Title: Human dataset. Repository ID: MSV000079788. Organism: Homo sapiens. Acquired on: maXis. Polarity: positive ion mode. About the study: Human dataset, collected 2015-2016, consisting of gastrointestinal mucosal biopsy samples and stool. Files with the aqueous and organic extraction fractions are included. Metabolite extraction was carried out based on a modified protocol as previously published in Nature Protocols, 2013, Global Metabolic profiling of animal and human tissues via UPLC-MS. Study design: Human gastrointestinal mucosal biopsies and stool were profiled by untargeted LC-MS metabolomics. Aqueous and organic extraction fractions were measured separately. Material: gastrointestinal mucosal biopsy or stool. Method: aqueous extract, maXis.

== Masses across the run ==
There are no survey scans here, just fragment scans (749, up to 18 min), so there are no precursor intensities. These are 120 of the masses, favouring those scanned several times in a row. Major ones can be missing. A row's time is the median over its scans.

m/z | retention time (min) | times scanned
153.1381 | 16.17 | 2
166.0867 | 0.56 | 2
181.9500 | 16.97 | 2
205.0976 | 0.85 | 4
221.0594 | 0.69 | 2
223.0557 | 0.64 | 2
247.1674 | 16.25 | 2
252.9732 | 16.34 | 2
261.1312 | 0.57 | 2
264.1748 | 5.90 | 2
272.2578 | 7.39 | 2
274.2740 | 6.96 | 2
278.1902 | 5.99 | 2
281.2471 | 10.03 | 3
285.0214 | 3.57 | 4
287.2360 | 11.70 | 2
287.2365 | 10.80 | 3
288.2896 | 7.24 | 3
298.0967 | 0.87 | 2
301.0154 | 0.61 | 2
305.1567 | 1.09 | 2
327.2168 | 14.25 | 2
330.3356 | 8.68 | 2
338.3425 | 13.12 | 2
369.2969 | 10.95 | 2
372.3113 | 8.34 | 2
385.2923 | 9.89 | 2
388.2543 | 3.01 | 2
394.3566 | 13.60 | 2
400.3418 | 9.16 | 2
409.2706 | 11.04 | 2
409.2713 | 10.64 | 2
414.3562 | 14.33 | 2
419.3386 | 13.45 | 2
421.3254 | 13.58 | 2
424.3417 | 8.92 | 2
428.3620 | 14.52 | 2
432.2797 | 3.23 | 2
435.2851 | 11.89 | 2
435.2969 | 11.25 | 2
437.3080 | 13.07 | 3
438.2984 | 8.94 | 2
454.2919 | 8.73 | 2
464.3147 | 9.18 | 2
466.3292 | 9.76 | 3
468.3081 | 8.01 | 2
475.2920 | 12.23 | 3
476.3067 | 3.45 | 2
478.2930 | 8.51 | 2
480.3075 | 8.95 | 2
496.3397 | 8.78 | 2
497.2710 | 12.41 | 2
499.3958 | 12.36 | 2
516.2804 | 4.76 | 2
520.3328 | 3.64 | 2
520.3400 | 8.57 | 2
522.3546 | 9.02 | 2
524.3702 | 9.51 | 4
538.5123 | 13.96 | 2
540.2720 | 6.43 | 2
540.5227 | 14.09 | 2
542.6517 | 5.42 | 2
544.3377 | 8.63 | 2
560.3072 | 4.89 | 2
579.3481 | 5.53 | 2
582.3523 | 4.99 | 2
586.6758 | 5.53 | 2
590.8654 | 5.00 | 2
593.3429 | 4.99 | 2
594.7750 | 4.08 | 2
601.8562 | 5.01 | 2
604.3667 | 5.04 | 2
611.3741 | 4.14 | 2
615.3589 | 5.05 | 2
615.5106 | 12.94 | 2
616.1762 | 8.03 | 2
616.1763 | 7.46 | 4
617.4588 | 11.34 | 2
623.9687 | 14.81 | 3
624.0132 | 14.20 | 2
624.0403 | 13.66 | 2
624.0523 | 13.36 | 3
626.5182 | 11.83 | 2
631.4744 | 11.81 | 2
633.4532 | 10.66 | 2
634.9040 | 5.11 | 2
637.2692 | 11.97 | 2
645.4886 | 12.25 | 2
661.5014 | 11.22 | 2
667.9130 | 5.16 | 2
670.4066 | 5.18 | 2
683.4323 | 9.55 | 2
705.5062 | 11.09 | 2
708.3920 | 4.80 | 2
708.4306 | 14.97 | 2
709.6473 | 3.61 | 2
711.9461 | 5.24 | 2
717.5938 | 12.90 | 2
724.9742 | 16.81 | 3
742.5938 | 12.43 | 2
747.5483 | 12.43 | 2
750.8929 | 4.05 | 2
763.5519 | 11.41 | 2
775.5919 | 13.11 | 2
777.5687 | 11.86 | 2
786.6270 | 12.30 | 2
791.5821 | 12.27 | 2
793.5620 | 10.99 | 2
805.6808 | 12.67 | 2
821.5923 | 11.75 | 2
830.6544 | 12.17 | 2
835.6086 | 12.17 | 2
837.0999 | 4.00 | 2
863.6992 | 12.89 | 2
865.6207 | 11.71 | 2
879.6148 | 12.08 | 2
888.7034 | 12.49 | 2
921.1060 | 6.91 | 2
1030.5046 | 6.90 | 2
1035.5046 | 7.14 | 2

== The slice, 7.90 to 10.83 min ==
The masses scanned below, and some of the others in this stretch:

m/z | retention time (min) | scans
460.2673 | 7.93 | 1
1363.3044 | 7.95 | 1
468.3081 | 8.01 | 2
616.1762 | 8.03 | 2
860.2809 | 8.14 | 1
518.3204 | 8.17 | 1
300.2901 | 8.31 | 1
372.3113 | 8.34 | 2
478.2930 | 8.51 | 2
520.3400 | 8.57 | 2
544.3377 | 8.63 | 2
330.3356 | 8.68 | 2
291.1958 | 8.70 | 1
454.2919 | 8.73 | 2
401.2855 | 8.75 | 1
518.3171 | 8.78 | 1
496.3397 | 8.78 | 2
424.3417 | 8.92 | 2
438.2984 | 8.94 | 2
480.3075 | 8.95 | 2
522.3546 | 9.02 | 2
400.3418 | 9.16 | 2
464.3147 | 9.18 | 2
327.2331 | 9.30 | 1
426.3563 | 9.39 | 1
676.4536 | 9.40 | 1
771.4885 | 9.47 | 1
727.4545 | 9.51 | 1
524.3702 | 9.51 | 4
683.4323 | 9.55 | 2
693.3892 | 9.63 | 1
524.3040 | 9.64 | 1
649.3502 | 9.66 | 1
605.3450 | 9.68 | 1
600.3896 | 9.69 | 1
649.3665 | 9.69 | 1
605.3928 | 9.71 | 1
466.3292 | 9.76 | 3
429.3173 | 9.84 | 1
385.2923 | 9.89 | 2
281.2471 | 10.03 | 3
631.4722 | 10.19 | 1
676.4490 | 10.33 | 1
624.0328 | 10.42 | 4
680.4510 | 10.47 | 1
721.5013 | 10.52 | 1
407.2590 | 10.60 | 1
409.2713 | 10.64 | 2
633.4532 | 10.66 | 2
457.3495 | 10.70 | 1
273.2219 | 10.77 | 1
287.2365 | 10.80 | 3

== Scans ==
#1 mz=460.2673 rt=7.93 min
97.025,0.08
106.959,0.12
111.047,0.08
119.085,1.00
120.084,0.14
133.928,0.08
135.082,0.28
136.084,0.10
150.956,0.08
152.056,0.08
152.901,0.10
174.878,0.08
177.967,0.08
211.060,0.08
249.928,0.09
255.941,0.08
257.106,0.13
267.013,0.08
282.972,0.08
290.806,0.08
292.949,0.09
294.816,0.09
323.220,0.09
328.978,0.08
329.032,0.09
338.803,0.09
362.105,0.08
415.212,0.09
Composition C26H38NO6+; not identified further. A better scan would help confirm this.
Annotated peaks:
  119.085: C9H11+
  152.056: C4H10NO5+
  211.060: C10H11O5+
  323.220: C19H31O4+
  415.212: C24H31O6+ (C2H7N lost)

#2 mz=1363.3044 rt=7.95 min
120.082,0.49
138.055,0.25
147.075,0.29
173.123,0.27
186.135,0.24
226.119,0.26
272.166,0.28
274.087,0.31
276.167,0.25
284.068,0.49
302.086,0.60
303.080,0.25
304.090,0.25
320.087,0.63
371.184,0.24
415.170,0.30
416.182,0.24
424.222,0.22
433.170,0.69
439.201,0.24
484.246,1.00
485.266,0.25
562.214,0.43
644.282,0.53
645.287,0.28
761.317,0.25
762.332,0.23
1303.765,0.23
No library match. No confident formula. By mass alone: 147.075 C5H11N2O3+, 120.082 C8H10N+. Often a marker: 120.082 (phenylalanine immonium); isomers are possible.

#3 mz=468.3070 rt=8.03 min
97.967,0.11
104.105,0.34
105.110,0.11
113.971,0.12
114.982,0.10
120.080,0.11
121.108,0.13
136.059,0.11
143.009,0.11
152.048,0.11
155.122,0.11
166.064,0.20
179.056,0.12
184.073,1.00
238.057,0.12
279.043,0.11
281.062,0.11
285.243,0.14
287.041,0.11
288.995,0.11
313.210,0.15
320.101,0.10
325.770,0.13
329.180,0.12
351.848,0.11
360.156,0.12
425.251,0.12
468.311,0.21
Tentative composition C22H47NO7P+.

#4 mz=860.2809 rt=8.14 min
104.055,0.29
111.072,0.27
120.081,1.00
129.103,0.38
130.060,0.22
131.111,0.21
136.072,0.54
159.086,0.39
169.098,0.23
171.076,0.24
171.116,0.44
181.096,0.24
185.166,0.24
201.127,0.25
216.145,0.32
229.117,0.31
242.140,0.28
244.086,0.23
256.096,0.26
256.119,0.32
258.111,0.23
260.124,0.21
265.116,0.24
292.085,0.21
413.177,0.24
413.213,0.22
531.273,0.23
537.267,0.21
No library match. No confident formula. By mass alone: 129.103 C6H13N2O+, 120.081 C8H10N+. Often a marker: 120.081 (phenylalanine immonium); isomers are possible.

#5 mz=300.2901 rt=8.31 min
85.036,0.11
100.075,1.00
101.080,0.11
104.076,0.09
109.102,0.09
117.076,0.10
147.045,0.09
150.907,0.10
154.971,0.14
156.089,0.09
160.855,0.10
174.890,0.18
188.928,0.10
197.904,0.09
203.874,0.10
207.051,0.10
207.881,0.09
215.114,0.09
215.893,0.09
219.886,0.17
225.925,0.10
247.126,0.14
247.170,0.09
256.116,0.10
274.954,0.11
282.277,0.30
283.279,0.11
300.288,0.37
Composition C18H38NO2+; not identified further.

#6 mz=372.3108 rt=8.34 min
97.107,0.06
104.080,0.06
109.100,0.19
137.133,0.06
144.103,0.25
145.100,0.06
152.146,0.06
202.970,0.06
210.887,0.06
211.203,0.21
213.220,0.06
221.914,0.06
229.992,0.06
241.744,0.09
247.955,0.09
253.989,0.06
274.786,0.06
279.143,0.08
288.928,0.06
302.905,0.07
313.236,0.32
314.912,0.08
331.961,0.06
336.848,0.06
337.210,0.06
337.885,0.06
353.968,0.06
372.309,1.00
Tentative composition C21H42NO4+.

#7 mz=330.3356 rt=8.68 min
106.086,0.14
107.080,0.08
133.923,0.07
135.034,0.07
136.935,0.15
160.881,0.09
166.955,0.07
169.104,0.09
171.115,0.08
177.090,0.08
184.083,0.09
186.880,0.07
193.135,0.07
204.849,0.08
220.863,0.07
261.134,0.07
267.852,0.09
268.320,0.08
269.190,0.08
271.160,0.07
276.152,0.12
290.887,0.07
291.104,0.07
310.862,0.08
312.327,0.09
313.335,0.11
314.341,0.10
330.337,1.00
Tentative composition C20H44NO2+.

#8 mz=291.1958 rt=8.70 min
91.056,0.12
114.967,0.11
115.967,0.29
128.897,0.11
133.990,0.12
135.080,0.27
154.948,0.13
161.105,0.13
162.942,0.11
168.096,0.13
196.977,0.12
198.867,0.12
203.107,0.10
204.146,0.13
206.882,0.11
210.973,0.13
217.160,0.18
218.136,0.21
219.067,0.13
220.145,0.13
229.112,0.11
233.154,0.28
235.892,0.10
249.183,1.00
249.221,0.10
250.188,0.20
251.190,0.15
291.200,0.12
Tentative composition C18H27O3+. Some main peaks are unassigned, so the spectrum may be mixed.

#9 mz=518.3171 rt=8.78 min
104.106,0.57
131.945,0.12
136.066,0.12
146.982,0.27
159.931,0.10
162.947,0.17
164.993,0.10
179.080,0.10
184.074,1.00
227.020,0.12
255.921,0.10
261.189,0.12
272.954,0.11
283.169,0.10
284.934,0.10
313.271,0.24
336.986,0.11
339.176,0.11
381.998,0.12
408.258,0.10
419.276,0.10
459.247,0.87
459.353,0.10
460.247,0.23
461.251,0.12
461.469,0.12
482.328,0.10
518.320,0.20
Tentative composition C24H50NNaO7P+. Likely class: Glycerophospholipids.
Annotated peaks:
  104.106: C5H14NO+
  146.982: C2H5NaO4P+
  283.169: C19H23O2+
  313.271: C19H37O3+
  459.247: C21H41NaO7P+ (C3H9N lost)
  518.320: C24H50NNaO7P+ (precursor)

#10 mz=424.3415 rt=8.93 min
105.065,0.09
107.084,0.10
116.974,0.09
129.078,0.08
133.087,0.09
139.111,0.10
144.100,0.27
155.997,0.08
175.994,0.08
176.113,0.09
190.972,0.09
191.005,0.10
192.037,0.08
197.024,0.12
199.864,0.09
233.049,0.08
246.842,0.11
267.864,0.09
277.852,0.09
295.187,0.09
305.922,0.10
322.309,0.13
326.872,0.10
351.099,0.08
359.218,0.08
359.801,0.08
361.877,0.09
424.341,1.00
Composition C25H46NO4+; not identified further. A better scan would help confirm this.

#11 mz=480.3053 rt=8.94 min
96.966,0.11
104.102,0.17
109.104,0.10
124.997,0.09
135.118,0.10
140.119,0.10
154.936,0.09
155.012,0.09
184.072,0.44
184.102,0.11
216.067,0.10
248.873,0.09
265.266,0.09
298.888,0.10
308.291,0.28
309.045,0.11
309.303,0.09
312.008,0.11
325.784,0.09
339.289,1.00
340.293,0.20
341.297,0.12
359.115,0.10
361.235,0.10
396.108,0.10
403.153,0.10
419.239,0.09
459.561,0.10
Tentative composition C23H47NO7P+. Likely class: Glycerophospholipids.
Annotated peaks:
  135.118: C10H15+
  184.072: C5H15NO4P+
  339.289: C21H39O3+
  361.235: C22H33O4+

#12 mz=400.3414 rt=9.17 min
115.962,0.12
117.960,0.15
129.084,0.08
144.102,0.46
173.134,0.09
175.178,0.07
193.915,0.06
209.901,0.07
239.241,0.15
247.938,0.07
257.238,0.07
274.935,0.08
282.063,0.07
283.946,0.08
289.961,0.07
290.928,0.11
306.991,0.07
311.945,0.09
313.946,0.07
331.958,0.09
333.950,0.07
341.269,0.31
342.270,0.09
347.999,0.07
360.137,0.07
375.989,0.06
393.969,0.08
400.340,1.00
Composition C23H46NO4+; not identified further.

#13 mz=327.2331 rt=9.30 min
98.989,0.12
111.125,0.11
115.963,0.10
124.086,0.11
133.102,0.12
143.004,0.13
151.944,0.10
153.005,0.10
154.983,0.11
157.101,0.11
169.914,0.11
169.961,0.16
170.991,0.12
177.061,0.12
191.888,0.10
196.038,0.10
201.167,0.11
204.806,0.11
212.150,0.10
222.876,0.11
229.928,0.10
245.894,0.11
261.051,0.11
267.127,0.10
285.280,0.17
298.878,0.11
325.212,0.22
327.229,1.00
Tentative composition C22H31O2+. A better scan would help confirm this. Some main peaks are unassigned, so the spectrum may be mixed.

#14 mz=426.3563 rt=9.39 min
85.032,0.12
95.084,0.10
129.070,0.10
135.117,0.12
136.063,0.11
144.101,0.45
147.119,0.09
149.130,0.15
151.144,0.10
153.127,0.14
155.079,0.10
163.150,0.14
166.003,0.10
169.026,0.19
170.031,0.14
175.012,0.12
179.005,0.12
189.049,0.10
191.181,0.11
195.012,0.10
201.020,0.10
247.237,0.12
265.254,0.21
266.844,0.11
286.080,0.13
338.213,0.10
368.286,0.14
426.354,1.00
Tentative composition C25H48NO4+.

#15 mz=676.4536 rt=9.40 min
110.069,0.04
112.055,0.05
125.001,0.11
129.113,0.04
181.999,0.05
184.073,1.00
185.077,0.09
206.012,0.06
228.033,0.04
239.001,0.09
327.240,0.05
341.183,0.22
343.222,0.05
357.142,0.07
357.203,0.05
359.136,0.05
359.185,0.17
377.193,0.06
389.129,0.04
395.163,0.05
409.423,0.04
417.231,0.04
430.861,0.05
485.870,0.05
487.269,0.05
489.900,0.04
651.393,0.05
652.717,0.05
Tentative composition C35H67NO9P+. Likely class: Glycerophospholipids.
Annotated peaks:
  125.001: C2H6O4P+
  181.999: C7H5NO3P+
  184.073: C5H15NO4P+
  343.222: C15H36O6P+
  377.193: C14H34O9P+

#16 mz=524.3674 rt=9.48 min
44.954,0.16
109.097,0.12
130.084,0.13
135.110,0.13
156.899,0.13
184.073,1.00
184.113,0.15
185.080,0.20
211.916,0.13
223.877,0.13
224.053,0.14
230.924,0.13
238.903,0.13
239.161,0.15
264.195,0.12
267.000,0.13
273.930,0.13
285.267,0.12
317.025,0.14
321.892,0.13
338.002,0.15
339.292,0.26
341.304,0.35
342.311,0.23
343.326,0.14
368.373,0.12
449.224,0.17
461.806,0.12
Composition C26H55NO7P+; not identified further. A better scan would help confirm this.

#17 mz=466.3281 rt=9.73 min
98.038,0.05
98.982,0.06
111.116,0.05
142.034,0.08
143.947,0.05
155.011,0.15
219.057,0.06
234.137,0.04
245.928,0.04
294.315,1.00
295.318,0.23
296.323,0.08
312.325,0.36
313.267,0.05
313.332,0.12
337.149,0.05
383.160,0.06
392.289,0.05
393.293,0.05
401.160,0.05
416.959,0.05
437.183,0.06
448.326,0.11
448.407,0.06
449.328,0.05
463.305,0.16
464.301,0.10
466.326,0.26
Likely the lipid LPE O-18:1 (C23H48NO6P, [M+H]+).
Annotated peaks:
  111.116: C8H15+
  155.011: C3H8O5P+
  294.315: C20H40N+
  312.325: C20H42NO+
  392.289: C20H43NO4P+ (C3H6O2 lost)
  466.326: C23H49NO6P+ (precursor)

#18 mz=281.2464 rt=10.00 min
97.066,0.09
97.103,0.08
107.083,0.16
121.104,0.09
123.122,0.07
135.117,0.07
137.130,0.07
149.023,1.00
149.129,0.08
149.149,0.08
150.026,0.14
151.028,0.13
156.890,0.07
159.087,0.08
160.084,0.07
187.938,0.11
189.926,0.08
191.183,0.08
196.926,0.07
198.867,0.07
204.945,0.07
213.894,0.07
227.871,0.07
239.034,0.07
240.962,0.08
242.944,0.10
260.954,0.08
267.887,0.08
Tentative composition C18H33O2+. Some main peaks are unassigned, so the spectrum may be mixed.

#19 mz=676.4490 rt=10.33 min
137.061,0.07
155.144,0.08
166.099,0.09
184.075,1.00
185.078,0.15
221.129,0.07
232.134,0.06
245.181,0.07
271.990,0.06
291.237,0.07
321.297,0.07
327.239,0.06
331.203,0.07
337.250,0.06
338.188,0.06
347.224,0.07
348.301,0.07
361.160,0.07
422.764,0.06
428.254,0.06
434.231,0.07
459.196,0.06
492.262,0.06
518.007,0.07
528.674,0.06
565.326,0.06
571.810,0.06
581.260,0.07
Tentative composition C35H67NO9P+. A better scan would help confirm this.
Annotated peaks:
  184.075: C12H10NO+
  221.129: C10H22O3P+
  232.134: C14H18NO2+
  428.254: C22H39NO5P+
  434.231: C20H37NO7P+

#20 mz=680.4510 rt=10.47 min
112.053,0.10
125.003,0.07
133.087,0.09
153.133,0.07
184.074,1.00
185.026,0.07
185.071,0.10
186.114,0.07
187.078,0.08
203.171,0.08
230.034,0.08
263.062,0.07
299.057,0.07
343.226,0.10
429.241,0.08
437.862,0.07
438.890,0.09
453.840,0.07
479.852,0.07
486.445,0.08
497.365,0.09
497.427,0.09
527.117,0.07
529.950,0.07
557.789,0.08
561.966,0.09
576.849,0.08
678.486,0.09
C34H67NO10P+; most likely C34H66NO10P as [M+H]+. No structure assigned. A better scan would help confirm this.

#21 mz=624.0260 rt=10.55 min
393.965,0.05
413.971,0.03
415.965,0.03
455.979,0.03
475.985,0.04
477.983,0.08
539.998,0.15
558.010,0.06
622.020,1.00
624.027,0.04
Likely inorganic or metal-containing ion. A better scan would help confirm this.

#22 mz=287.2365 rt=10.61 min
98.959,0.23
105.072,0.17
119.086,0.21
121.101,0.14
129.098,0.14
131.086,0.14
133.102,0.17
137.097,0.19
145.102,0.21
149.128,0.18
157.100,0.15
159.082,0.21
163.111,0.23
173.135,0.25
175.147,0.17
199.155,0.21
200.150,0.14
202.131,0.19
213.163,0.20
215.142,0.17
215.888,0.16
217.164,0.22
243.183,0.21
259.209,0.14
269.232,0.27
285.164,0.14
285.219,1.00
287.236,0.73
Composition C20H31O+; not identified further. Some main peaks are unassigned, so the spectrum may be mixed.

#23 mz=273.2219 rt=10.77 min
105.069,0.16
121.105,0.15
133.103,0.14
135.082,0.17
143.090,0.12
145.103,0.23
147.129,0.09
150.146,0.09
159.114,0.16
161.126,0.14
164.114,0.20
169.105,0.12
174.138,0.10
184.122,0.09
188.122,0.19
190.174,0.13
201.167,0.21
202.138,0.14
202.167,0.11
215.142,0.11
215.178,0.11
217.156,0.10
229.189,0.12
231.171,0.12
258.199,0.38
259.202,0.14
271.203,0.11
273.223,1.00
Composition C19H29O+; not identified further. A better scan would help confirm this. Some main peaks are unassigned, so the spectrum may be mixed.

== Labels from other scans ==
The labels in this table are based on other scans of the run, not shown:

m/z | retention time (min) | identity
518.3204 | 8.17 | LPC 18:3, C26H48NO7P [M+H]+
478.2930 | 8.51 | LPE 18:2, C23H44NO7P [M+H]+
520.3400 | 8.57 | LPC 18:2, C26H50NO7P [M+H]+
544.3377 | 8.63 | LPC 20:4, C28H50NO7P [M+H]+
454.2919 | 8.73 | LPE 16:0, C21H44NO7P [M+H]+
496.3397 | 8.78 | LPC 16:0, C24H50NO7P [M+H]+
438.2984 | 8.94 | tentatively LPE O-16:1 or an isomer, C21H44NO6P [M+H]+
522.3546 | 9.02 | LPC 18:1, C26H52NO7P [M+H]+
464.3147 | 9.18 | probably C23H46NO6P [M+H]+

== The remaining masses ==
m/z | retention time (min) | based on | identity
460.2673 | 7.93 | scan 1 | probably C26H38NO6+
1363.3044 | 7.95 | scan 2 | unknown
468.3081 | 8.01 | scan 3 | tentatively C22H47NO7P+
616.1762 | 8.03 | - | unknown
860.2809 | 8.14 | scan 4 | unknown
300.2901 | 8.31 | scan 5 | probably C18H38NO2+
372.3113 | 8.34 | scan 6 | tentatively C21H42NO4+
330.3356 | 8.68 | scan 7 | tentatively C20H44NO2+
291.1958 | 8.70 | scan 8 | tentatively C18H27O3+ (the spectrum may be mixed)
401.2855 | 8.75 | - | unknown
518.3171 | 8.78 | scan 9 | tentatively C24H50NNaO7P+
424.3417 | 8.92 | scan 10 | probably C25H46NO4+
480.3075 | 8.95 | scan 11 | tentatively C23H47NO7P+
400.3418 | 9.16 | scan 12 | probably C23H46NO4+
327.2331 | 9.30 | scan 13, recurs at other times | tentatively C22H31O2+ (the spectrum may be mixed) (perhaps background, or a peak's tail)
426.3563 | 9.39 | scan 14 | tentatively C25H48NO4+
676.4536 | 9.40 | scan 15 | tentatively C35H67NO9P+
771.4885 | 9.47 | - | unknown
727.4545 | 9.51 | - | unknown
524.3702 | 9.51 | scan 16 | probably C26H55NO7P+
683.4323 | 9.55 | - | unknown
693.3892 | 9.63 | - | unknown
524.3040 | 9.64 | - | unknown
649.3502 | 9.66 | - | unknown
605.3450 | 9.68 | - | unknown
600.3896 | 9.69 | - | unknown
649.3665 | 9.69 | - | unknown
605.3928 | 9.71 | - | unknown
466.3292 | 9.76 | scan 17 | likely LPE O-18:1, C23H48NO6P [M+H]+
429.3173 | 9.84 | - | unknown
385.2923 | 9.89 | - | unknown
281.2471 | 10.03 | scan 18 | tentatively C18H33O2+ (the spectrum may be mixed)
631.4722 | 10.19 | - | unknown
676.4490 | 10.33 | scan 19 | tentatively C35H67NO9P+
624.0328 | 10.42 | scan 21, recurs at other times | probably an inorganic or metal-containing ion (perhaps background, or a peak's tail)
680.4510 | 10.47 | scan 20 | probably C34H66NO10P [M+H]+
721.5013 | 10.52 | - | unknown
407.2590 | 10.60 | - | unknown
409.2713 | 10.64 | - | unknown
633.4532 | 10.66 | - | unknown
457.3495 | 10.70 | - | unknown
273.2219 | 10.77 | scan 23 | probably C19H29O+ (the spectrum may be mixed)
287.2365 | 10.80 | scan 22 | probably C20H31O+ (the spectrum may be mixed)